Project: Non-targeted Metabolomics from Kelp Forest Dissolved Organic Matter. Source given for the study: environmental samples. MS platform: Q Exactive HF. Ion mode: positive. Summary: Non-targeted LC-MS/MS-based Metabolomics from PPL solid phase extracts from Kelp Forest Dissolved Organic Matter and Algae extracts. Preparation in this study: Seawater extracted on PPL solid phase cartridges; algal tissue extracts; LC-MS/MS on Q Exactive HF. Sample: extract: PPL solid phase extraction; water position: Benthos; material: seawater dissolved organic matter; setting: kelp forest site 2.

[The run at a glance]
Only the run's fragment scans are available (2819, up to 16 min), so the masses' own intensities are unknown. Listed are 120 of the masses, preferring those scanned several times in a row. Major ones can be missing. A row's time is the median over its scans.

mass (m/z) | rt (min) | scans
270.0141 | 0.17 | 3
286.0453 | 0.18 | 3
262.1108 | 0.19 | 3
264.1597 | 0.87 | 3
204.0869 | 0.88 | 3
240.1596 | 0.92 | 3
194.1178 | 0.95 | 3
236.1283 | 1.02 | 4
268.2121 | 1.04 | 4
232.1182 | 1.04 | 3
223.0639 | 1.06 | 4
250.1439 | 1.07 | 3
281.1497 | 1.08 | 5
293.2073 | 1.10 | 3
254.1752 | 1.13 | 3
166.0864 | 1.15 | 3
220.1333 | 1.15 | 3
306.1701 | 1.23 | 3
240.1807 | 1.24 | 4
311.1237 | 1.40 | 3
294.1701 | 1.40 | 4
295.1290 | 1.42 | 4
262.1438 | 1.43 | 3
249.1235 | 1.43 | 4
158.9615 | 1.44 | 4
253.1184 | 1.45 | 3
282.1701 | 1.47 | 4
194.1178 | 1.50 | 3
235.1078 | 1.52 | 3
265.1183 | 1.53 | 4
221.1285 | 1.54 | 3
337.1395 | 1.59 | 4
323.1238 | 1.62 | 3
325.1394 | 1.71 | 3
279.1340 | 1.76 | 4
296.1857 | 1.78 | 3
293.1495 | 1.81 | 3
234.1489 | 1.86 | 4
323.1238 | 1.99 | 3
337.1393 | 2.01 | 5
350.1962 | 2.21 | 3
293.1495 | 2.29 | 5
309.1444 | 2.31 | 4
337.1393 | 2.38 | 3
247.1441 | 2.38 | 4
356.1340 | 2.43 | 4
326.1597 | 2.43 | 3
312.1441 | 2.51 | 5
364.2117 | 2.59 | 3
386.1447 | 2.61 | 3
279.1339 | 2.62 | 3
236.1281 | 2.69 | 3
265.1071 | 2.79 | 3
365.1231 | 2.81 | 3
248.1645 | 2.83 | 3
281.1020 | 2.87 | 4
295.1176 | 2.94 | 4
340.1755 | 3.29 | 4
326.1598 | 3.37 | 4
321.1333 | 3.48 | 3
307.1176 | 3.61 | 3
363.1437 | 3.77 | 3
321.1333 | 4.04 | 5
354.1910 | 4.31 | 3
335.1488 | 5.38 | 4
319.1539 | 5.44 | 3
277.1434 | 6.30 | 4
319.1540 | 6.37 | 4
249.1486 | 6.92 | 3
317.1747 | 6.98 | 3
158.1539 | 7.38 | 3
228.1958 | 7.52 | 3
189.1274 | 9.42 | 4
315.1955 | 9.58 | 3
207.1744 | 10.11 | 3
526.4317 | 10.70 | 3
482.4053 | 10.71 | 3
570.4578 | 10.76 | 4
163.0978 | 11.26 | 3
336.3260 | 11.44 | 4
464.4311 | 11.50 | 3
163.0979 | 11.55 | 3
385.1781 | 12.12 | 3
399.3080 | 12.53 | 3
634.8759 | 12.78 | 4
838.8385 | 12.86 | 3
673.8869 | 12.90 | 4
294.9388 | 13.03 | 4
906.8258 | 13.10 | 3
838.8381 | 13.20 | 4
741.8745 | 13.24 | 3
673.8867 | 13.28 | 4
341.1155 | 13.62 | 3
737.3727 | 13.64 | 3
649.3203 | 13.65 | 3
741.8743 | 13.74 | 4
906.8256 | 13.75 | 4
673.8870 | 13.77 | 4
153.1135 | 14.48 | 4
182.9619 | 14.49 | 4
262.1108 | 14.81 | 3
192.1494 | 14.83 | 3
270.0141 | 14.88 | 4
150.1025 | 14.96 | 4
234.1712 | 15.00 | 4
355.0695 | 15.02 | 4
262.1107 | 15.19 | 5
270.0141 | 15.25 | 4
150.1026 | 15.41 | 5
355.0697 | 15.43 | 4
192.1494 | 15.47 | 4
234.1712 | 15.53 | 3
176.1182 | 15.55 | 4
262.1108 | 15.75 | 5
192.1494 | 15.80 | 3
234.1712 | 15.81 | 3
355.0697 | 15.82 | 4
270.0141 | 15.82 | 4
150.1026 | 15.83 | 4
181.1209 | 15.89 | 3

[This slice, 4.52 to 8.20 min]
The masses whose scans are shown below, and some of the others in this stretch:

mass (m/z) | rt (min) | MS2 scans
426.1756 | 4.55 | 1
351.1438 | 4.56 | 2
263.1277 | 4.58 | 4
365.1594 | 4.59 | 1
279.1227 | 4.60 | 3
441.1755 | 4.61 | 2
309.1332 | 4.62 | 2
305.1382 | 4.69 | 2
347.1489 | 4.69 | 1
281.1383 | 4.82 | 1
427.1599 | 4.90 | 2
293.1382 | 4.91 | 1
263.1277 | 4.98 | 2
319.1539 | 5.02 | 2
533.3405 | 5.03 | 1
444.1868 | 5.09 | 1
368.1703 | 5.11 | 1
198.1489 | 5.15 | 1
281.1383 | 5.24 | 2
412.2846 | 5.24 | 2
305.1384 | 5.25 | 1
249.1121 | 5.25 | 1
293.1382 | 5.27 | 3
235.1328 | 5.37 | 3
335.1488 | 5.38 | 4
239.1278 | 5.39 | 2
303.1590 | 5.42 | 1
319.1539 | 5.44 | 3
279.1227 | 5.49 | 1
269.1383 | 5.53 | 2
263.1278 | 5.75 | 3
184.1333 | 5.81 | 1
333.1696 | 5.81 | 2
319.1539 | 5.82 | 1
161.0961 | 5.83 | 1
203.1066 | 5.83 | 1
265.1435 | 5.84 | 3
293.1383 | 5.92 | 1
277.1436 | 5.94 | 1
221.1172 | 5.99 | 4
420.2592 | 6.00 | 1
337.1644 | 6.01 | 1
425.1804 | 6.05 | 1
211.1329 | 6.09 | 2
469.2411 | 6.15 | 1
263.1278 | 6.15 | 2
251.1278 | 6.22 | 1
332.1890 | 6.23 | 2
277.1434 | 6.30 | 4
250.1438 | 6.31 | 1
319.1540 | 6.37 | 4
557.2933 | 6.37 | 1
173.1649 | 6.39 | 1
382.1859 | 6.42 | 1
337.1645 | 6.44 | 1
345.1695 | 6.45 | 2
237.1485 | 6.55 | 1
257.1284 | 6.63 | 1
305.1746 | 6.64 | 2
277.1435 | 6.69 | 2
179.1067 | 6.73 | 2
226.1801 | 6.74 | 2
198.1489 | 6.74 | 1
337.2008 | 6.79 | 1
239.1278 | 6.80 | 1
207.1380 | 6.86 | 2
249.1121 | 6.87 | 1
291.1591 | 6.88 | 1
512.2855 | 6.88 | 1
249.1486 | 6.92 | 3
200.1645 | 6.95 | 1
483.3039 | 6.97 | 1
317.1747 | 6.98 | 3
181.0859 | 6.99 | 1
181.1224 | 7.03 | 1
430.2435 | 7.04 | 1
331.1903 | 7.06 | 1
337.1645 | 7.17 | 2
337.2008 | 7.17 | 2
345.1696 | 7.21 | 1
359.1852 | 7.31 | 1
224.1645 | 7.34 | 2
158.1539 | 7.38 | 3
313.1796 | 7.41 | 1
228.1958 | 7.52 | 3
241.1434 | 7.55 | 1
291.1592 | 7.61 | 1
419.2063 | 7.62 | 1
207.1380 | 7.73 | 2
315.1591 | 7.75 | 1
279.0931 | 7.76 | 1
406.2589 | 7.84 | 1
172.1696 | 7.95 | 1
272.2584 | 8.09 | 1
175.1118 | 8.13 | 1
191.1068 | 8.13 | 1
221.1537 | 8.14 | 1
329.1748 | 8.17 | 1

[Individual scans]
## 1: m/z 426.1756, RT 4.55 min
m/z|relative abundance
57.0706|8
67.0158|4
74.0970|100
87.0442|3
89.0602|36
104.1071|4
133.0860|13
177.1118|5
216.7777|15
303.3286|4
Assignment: Low-mass fragments fit 133.0860 C6H13O3+, 89.0602 C4H9O2+, 74.0970 C4H12N+.

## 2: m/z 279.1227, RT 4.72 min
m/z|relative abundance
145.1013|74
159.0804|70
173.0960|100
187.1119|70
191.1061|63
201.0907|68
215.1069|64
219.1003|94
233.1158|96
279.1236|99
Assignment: Composition C15H19O5+; not identified further. Estimated probability 1.00.
Annotated peaks: 279.1236: C15H19O5+ (precursor); 215.1069: C14H15O2+ (loss of CH2O2 + H2O); 201.0907: C13H13O2+ (loss of C2H6O3); 187.1119: C13H15O+ (loss of C2H4O4); 173.0960: C12H13O+; 159.0804: C11H11O+; 145.1013: C11H13+

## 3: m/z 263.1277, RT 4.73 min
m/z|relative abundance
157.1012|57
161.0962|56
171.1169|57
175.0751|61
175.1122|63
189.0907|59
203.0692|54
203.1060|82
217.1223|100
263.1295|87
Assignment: Composition C15H19O4+; not identified further. Estimated probability 1.00.
Annotated peaks: 263.1295: C15H19O4+ (precursor); 217.1223: C14H17O2+ (loss of CH2O2); 189.0907: C12H13O2+ (loss of C3H6O2); 175.1122: C12H15O+ (loss of C3H4O3); 175.0751: C11H11O2+ (loss of C4H8O2); 171.1169: C13H15+ (loss of C2H4O4); 161.0962: C11H13O+; 157.1012: C12H13+

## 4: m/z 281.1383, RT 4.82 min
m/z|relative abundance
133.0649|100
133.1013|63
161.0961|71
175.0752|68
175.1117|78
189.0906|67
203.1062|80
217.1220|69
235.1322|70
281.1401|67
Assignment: Likely formula C15H20O5 ([M+H]+, ion C15H21O5+). Estimated probability 0.93.
Annotated peaks: 281.1401: C15H21O5+ (precursor); 217.1220: C14H17O2+ (loss of CH2O2 + H2O); 189.0906: C12H13O2+ (loss of C3H8O3); 175.1117: C12H15O+; 175.0752: C11H11O2+; 161.0961: C11H13O+; 133.1013: C10H13+; 133.0649: C9H9O+

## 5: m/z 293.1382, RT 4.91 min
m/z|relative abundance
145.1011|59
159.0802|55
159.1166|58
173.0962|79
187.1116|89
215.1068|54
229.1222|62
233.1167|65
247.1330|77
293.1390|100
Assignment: Composition C16H21O5+; not identified further. Estimated probability 1.00.
Annotated peaks: 293.1390: C16H21O5+ (precursor); 247.1330: C15H19O3+ (loss of CH2O2); 229.1222: C15H17O2+ (loss of CH2O2 + H2O); 215.1068: C14H15O2+ (loss of C2H6O3); 187.1116: C13H15O+; 173.0962: C12H13O+; 159.1166: C12H15+; 159.0802: C11H11O+; 145.1011: C11H13+

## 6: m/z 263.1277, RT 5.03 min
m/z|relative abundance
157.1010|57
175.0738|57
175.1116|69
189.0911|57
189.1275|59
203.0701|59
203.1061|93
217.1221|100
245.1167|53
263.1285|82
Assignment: Composition C15H19O4+; not identified further. Estimated probability 1.00.
Annotated peaks: 263.1285: C15H19O4+ (precursor); 217.1221: C14H17O2+ (loss of CH2O2); 203.0701: C12H11O3+ (loss of C3H8O); 189.1275: C13H17O+ (loss of C2H2O3); 189.0911: C12H13O2+ (loss of C3H6O2); 175.1116: C12H15O+ (loss of C3H4O3); 157.1010: C12H13+

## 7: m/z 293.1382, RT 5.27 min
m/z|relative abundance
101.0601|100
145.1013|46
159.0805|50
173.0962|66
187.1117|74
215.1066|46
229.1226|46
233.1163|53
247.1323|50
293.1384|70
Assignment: Composition C16H21O5+; not identified further. Estimated probability 1.00.
Annotated peaks: 293.1384: C16H21O5+ (precursor); 229.1226: C15H17O2+ (loss of CH2O2 + H2O); 215.1066: C14H15O2+ (loss of C2H6O3); 187.1117: C13H15O+; 173.0962: C12H13O+; 159.0805: C11H11O+; 145.1013: C11H13+; 101.0601: C5H9O2+

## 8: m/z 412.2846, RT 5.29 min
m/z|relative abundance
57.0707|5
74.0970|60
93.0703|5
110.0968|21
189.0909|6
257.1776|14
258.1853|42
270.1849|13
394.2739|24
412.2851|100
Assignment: Composition C26H38NO3+; not identified further. Estimated probability 0.99.
Annotated peaks: 412.2851: C26H38NO3+ (precursor); 258.1853: C17H24NO+; 257.1776: C17H23NO+•; 189.0909: C12H13O2+; 110.0968: C7H12N+; 93.0703: C7H9+; 74.0970: C4H12N+; 57.0707: C4H9+

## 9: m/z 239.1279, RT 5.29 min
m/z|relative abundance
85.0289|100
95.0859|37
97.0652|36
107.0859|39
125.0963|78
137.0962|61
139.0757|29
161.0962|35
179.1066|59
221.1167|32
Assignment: Likely formula C13H18O4 ([M+H]+, ion C13H19O4+). Estimated probability 0.96.
Annotated peaks: 179.1066: C11H15O2+ (loss of C2H4O2); 161.0962: C11H13O+ (loss of C2H6O3); 139.0757: C8H11O2+; 137.0962: C9H13O+; 125.0963: C8H13O+; 107.0859: C8H11+; 97.0652: C6H9O+; 95.0859: C7H11+; 85.0289: C4H5O2+

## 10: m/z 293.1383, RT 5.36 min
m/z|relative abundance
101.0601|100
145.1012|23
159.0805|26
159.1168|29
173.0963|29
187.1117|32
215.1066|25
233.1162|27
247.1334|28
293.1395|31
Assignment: Composition C16H21O5+; not identified further. Estimated probability 0.99.
Annotated peaks: 293.1395: C16H21O5+ (precursor); 247.1334: C15H19O3+ (loss of CH2O2); 215.1066: C14H15O2+ (loss of C2H6O3); 187.1117: C13H15O+; 173.0963: C12H13O+; 159.1168: C12H15+; 159.0805: C11H11O+; 145.1012: C11H13+; 101.0601: C5H9O2+

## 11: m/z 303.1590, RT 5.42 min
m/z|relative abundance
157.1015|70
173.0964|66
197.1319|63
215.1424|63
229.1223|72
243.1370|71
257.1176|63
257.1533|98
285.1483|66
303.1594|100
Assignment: Composition C18H23O4+; not identified further. Estimated probability 0.99.
Annotated peaks: 303.1594: C18H23O4+ (precursor); 257.1176: C16H17O3+ (loss of C2H6O); 229.1223: C15H17O2+ (loss of C3H6O2); 173.0964: C12H13O+; 157.1015: C12H13+

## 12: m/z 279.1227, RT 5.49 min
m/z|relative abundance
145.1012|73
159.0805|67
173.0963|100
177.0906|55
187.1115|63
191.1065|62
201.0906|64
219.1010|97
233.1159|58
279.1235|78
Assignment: Composition C15H19O5+; not identified further. Estimated probability 1.00.
Annotated peaks: 279.1235: C15H19O5+ (precursor); 191.1065: C12H15O2+ (loss of C3H4O3); 187.1115: C13H15O+ (loss of C2H4O4); 177.0906: C11H13O2+; 173.0963: C12H13O+; 159.0805: C11H11O+; 145.1012: C11H13+

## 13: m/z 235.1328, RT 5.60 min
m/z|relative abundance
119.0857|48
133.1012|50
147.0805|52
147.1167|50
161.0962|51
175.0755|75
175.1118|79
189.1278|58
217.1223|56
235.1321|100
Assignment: Level 3: related to the [M+H]+ ion of Eremofortin B, C=C(C)C1CC2(C)C(=CC1=O)C1OC1C(O)C2C, with -CH2 (-14.0157 Da). Formula C14H18O3, [M+H]+. The scaffold is a hypothesis.
Annotated peaks: 235.1321: C14H19O3+ (precursor); 217.1223: C14H17O2+ (loss of H2O); 189.1278: C13H17O+ (loss of CH2O2); 175.1118: C12H15O+ (loss of C2H4O2); 175.0755: C11H11O2+ (loss of C3H8O); 161.0962: C11H13O+ (loss of C3H6O2); 147.1167: C11H15+ (loss of C3H4O3); 147.0805: C10H11O+ (loss of C4H8O2); 133.1012: C10H13+; 119.0857: C9H11+

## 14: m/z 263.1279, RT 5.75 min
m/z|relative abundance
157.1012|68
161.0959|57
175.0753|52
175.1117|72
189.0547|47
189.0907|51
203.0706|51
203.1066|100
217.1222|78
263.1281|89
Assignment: Composition C15H19O4+; not identified further. Estimated probability 1.00.
Annotated peaks: 263.1281: C15H19O4+ (precursor); 217.1222: C14H17O2+ (loss of CH2O2); 203.1066: C13H15O2+ (loss of C2H4O2); 203.0706: C12H11O3+ (loss of C3H8O); 189.0907: C12H13O2+ (loss of C3H6O2); 189.0547: C11H9O3+ (loss of C4H10O); 175.1117: C12H15O+ (loss of C3H4O3); 175.0753: C11H11O2+ (loss of C4H8O2); 161.0959: C11H13O+; 157.1012: C12H13+

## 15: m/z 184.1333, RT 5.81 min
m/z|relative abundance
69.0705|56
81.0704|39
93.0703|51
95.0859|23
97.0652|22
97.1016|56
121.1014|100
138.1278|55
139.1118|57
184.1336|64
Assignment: Composition C10H18NO2+; not identified further. Estimated probability 1.00.
Annotated peaks: 184.1336: C10H18NO2+ (precursor); 139.1118: C9H15O+ (loss of CH3NO); 138.1278: C9H16N+ (loss of CH2O2); 121.1014: C9H13+ (loss of CH5NO2); 97.1016: C7H13+ (loss of C3H5NO2); 97.0652: C6H9O+ (loss of C4H9NO); 95.0859: C7H11+ (loss of C3H7NO2); 93.0703: C7H9+ (loss of C3H9NO2); 81.0704: C6H9+; 69.0705: C5H9+

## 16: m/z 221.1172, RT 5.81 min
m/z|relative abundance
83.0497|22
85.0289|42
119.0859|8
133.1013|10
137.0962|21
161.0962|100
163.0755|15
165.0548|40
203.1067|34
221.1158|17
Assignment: Composition C13H17O3+; not identified further. Estimated probability 1.00.
Annotated peaks: 221.1158: C13H17O3+ (precursor); 203.1067: C13H15O2+ (loss of H2O); 165.0548: C9H9O3+ (loss of C4H8); 163.0755: C10H11O2+ (loss of C3H6O); 161.0962: C11H13O+ (loss of C2H4O2); 137.0962: C9H13O+ (loss of C4H4O2); 133.1013: C10H13+ (loss of C3H4O3); 119.0859: C9H11+; 85.0289: C4H5O2+; 83.0497: C5H7O+

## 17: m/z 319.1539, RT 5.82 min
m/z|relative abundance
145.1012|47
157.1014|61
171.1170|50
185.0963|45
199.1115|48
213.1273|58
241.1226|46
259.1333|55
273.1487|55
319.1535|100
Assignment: Composition C18H23O5+; not identified further. Estimated probability 1.00.
Annotated peaks: 319.1535: C18H23O5+ (precursor); 273.1487: C17H21O3+ (loss of CH2O2); 259.1333: C16H19O3+ (loss of C2H4O2); 241.1226: C16H17O2+ (loss of C2H6O3); 213.1273: C15H17O+; 199.1115: C14H15O+; 185.0963: C13H13O+; 171.1170: C13H15+; 157.1014: C12H13+; 145.1012: C11H13+

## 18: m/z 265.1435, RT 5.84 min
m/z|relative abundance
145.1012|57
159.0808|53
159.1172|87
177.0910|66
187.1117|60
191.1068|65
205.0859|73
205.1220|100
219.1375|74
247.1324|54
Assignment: Composition C15H21O4+; not identified further. Estimated probability 1.00.
Annotated peaks: 205.1220: C13H17O2+ (loss of C2H4O2); 205.0859: C12H13O3+ (loss of C3H8O); 191.1068: C12H15O2+ (loss of C3H6O2); 187.1117: C13H15O+ (loss of C2H6O3); 177.0910: C11H13O2+ (loss of C4H8O2); 159.1172: C12H15+; 159.0808: C11H11O+; 145.1012: C11H13+

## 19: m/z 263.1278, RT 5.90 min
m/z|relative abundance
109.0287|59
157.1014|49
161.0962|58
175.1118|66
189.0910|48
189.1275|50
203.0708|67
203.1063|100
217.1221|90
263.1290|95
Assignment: Composition C15H19O4+; not identified further. Estimated probability 1.00.
Annotated peaks: 263.1290: C15H19O4+ (precursor); 217.1221: C14H17O2+ (loss of CH2O2); 203.1063: C13H15O2+ (loss of C2H4O2); 203.0708: C12H11O3+ (loss of C3H8O); 189.1275: C13H17O+ (loss of C2H2O3); 189.0910: C12H13O2+ (loss of C3H6O2); 175.1118: C12H15O+ (loss of C3H4O3); 161.0962: C11H13O+; 157.1014: C12H13+; 109.0287: C6H5O2+

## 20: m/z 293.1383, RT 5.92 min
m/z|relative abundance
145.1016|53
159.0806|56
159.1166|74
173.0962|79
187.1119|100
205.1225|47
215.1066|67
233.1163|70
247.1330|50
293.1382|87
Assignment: Composition C16H21O5+; not identified further. Estimated probability 1.00.
Annotated peaks: 293.1382: C16H21O5+ (precursor); 247.1330: C15H19O3+ (loss of CH2O2); 215.1066: C14H15O2+ (loss of C2H6O3); 205.1225: C13H17O2+ (loss of C3H4O3); 187.1119: C13H15O+; 173.0962: C12H13O+; 159.1166: C12H15+; 159.0806: C11H11O+; 145.1016: C11H13+

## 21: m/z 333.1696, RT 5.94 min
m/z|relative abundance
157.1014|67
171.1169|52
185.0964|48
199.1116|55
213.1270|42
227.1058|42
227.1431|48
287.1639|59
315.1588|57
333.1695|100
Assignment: Composition C19H25O5+; not identified further. Estimated probability 1.00.
Annotated peaks: 333.1695: C19H25O5+ (precursor); 227.1431: C16H19O+; 213.1270: C15H17O+; 199.1116: C14H15O+; 185.0964: C13H13O+; 171.1169: C13H15+; 157.1014: C12H13+

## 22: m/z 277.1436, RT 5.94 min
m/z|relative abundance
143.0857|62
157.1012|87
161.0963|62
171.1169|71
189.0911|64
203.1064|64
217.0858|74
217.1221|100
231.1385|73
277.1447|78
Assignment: Composition C16H21O4+; not identified further. Estimated probability 1.00.
Annotated peaks: 277.1447: C16H21O4+ (precursor); 231.1385: C15H19O2+ (loss of CH2O2); 217.1221: C14H17O2+ (loss of C2H4O2); 217.0858: C13H13O3+ (loss of C3H8O); 203.1064: C13H15O2+ (loss of C3H6O2); 189.0911: C12H13O2+ (loss of C4H8O2); 171.1169: C13H15+; 161.0963: C11H13O+; 157.1012: C12H13+; 143.0857: C11H11+

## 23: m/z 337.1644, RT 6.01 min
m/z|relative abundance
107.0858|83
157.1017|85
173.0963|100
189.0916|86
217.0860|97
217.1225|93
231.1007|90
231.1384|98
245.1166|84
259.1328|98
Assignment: Likely formula C18H24O6 ([M+H]+, ion C18H25O6+). Estimated probability 0.86.
Annotated peaks: 259.1328: C16H19O3+ (loss of C2H6O3); 231.1384: C15H19O2+; 217.1225: C14H17O2+; 217.0860: C13H13O3+; 189.0916: C12H13O2+; 173.0963: C12H13O+; 157.1017: C12H13+; 107.0858: C8H11+

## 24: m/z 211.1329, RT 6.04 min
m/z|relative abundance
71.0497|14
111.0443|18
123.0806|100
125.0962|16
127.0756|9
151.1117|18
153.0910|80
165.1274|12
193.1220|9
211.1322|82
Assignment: Composition C12H19O3+; not identified further. Estimated probability 1.00.
Annotated peaks: 211.1322: C12H19O3+ (precursor); 193.1220: C12H17O2+ (loss of H2O); 165.1274: C11H17O+ (loss of CH2O2); 153.0910: C9H13O2+ (loss of C3H6O); 151.1117: C10H15O+ (loss of C2H4O2); 127.0756: C7H11O2+ (loss of C5H8O); 125.0962: C8H13O+ (loss of C4H6O2); 123.0806: C8H11O+ (loss of C4H8O2); 111.0443: C6H7O2+; 71.0497: C4H7O+

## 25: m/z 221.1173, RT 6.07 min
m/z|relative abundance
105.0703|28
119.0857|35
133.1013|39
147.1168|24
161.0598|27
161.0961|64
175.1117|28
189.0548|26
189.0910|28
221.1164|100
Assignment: Composition C13H17O3+; not identified further. Estimated probability 1.00.
Annotated peaks: 221.1164: C13H17O3+ (precursor); 189.0910: C12H13O2+ (loss of CH4O); 175.1117: C12H15O+ (loss of CH2O2); 161.0961: C11H13O+ (loss of C2H4O2); 161.0598: C10H9O2+ (loss of C3H8O); 147.1168: C11H15+ (loss of C2H2O3); 133.1013: C10H13+ (loss of C3H4O3); 119.0857: C9H11+; 105.0703: C8H9+

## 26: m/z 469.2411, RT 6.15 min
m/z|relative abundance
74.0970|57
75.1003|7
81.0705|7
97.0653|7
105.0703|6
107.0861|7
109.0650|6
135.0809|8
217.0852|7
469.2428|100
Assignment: Composition C22H38NaO9+; not identified further. Another ion of the same compound would help confirm this.

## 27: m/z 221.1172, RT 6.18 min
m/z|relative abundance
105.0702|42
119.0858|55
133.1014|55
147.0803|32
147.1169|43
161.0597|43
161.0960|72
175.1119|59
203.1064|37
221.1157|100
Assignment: Losses from the precursor: H2O to 203.1064, CH2O2 to 175.1119, C2H4O2 to 161.0960, C2H2O3 to 147.1169. Low-mass fragments fit 147.1169 C11H15+, 133.1014 C10H13+, 119.0858 C9H11+, 105.0702 C8H9+.

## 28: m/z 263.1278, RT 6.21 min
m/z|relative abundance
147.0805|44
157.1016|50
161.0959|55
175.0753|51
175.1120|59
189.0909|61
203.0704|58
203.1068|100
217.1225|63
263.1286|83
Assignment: Composition C15H19O4+; not identified further. Estimated probability 1.00.
Annotated peaks: 263.1286: C15H19O4+ (precursor); 217.1225: C14H17O2+ (loss of CH2O2); 203.1068: C13H15O2+ (loss of C2H4O2); 203.0704: C12H11O3+ (loss of C3H8O); 189.0909: C12H13O2+ (loss of C3H6O2); 175.1120: C12H15O+ (loss of C3H4O3); 175.0753: C11H11O2+ (loss of C4H8O2); 161.0959: C11H13O+; 157.1016: C12H13+; 147.0805: C10H11O+

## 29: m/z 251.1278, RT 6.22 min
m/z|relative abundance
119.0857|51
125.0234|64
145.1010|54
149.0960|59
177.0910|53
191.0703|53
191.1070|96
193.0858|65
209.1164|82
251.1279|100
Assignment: Composition C14H19O4+; not identified further. Estimated probability 1.00.
Annotated peaks: 251.1279: C14H19O4+ (precursor); 193.0858: C11H13O3+ (loss of C3H6O); 191.1070: C12H15O2+ (loss of C2H4O2); 191.0703: C11H11O3+ (loss of C3H8O); 177.0910: C11H13O2+ (loss of C3H6O2); 149.0960: C10H13O+; 145.1010: C11H13+; 125.0234: C6H5O3+; 119.0857: C9H11+

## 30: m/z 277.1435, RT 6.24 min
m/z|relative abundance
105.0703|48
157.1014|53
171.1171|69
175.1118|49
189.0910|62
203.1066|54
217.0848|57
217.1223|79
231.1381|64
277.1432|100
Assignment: Composition C16H21O4+; not identified further. Estimated probability 1.00.
Annotated peaks: 277.1432: C16H21O4+ (precursor); 231.1381: C15H19O2+ (loss of CH2O2); 217.1223: C14H17O2+ (loss of C2H4O2); 203.1066: C13H15O2+ (loss of C3H6O2); 189.0910: C12H13O2+ (loss of C4H8O2); 175.1118: C12H15O+; 171.1171: C13H15+; 157.1014: C12H13+; 105.0703: C8H9+

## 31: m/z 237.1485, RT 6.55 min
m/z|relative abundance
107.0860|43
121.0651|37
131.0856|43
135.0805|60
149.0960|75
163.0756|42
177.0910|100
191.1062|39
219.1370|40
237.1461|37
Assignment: Likely formula C14H20O3 ([M+H]+, ion C14H21O3+). Estimated probability 0.80.
Structure candidates for C14H20O3 [M+H]+, most likely first: CC(=O)C=C(C)C12OOC(C=C1C)CC2(C)C 0.17; foedanolide, CCCCC1C(=O)C(C)=C(C)C12CCC(=O)O2 0.04; not listed 0.79
Annotated peaks: 191.1062: C12H15O2+ (loss of C2H6O); 177.0910: C11H13O2+ (loss of C3H8O); 163.0756: C10H11O2+ (loss of C4H10O); 149.0960: C10H13O+ (loss of C4H8O2); 135.0805: C9H11O+; 131.0856: C10H11+; 121.0651: C8H9O+; 107.0860: C8H11+

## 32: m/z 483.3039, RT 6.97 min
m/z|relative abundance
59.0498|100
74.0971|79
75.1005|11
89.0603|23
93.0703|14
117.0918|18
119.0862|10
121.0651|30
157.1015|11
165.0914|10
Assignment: Low-mass fragments fit 165.0914 C10H13O2+, 157.1015 C12H13+, 121.0651 C8H9O+, 119.0862 C9H11+, 117.0918 C6H13O2+, 93.0703 C7H9+, 89.0603 C4H9O2+, 74.0971 C4H12N+.

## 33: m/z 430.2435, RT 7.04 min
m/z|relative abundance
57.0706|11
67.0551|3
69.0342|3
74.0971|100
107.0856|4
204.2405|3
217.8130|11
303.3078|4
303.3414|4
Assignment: Low-mass fragments fit 74.0971 C4H12N+. Ranked ion formulas (unconfirmed): C21H36NO8+, score 0.36.

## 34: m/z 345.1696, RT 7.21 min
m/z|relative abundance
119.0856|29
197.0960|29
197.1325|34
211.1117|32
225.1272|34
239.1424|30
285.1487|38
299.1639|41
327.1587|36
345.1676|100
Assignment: Composition C20H25O5+; not identified further. Estimated probability 1.00.
Annotated peaks: 345.1676: C20H25O5+ (precursor); 285.1487: C18H21O3+ (loss of C2H4O2); 225.1272: C16H17O+; 211.1117: C15H15O+; 197.1325: C15H17+; 197.0960: C14H13O+; 119.0856: C9H11+

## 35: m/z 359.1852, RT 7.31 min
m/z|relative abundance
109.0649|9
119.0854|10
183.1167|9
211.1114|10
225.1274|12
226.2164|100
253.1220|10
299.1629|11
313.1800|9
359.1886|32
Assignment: Ion formula probably C21H27O5+.

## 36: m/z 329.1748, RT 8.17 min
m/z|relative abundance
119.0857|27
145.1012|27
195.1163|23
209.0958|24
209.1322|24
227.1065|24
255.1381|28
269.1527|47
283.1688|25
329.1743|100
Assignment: Composition C20H25O4+; not identified further. Estimated probability 1.00.
Annotated peaks: 329.1743: C20H25O4+ (precursor); 255.1381: C17H19O2+ (loss of C3H6O2); 227.1065: C15H15O2+; 209.1322: C16H17+; 209.0958: C15H13O+; 145.1012: C11H13+; 119.0857: C9H11+

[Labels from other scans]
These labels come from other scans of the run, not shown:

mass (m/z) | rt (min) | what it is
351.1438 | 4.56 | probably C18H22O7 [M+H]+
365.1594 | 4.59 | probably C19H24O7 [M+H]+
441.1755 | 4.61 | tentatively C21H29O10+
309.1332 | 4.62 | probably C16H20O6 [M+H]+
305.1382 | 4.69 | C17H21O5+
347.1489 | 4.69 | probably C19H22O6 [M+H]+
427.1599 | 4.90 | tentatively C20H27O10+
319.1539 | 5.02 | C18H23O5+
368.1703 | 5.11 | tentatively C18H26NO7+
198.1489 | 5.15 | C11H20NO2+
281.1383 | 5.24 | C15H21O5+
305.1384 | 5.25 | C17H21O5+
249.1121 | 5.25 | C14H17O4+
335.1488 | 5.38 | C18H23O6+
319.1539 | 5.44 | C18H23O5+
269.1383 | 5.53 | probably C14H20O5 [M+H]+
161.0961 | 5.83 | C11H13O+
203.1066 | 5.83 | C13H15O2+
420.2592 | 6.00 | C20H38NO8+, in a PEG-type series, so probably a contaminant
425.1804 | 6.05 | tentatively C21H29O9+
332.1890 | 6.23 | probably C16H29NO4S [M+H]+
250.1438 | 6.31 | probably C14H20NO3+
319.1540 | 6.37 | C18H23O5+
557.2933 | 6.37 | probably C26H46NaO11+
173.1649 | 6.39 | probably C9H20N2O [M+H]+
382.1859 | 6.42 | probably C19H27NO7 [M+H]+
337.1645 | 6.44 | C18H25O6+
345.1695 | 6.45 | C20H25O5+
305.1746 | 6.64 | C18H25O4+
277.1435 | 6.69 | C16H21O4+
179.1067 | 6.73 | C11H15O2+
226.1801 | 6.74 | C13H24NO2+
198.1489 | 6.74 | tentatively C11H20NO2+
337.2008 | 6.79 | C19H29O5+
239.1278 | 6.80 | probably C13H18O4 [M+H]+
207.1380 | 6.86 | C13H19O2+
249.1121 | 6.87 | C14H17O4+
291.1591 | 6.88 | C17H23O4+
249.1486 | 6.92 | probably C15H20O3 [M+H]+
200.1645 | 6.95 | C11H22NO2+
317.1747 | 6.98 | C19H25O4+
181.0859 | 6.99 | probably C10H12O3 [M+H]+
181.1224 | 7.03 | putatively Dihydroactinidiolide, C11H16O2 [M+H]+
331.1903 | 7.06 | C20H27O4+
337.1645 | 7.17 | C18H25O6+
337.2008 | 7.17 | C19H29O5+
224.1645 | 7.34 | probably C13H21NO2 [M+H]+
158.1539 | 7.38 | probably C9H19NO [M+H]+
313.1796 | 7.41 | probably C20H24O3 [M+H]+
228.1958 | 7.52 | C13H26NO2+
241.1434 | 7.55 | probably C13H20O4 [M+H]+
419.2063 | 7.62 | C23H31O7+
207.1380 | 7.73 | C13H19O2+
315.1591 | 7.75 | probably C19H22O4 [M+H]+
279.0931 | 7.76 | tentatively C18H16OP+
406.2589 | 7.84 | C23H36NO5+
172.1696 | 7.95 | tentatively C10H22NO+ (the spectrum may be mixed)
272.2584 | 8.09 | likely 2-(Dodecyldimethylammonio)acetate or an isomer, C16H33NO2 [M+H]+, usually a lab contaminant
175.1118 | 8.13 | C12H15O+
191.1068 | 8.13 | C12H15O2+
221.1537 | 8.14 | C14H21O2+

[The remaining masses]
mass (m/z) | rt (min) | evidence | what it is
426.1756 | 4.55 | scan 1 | unlabelled
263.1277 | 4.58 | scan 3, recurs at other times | C15H19O4+ (perhaps background, or a peak's tail)
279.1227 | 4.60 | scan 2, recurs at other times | C15H19O5+ (perhaps background, or a peak's tail)
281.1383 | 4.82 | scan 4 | probably C15H20O5 [M+H]+
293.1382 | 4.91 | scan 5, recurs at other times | C16H21O5+ (perhaps background, or a peak's tail)
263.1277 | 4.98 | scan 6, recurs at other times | C15H19O4+ (perhaps background, or a peak's tail)
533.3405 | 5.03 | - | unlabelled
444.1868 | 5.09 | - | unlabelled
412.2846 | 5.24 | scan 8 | C26H38NO3+
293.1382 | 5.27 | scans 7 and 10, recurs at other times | C16H21O5+ (perhaps background, or a peak's tail)
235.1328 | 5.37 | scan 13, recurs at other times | probably C14H18O3 [M+H]+ (perhaps background, or a peak's tail)
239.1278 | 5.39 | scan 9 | probably C13H18O4 [M+H]+
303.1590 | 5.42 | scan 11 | C18H23O4+
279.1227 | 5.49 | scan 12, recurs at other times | C15H19O5+ (perhaps background, or a peak's tail)
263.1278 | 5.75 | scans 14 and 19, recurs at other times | C15H19O4+ (perhaps background, or a peak's tail)
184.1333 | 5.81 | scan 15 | C10H18NO2+
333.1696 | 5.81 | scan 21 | C19H25O5+
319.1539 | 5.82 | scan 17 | C18H23O5+
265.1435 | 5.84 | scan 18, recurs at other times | C15H21O4+ (perhaps background, or a peak's tail)
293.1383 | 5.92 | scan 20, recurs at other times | C16H21O5+ (perhaps background, or a peak's tail)
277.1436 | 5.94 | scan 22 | C16H21O4+
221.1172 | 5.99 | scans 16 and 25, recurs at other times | C13H17O3+ (perhaps background, or a peak's tail)
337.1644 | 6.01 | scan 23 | probably C18H24O6 [M+H]+
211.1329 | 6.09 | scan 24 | C12H19O3+
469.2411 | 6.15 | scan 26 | probably C22H38NaO9+
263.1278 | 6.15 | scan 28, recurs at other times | C15H19O4+ (perhaps background, or a peak's tail)
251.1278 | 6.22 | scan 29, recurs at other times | C14H19O4+ (perhaps background, or a peak's tail)
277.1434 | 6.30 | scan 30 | C16H21O4+
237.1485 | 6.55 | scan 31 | probably C14H20O3 [M+H]+
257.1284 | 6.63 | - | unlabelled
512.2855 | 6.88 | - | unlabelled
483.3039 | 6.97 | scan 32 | unlabelled
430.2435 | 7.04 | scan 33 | unlabelled
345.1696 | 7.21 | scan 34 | C20H25O5+
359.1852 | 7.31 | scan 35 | tentatively C21H27O5+
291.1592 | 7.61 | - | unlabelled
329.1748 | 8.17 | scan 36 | C20H25O4+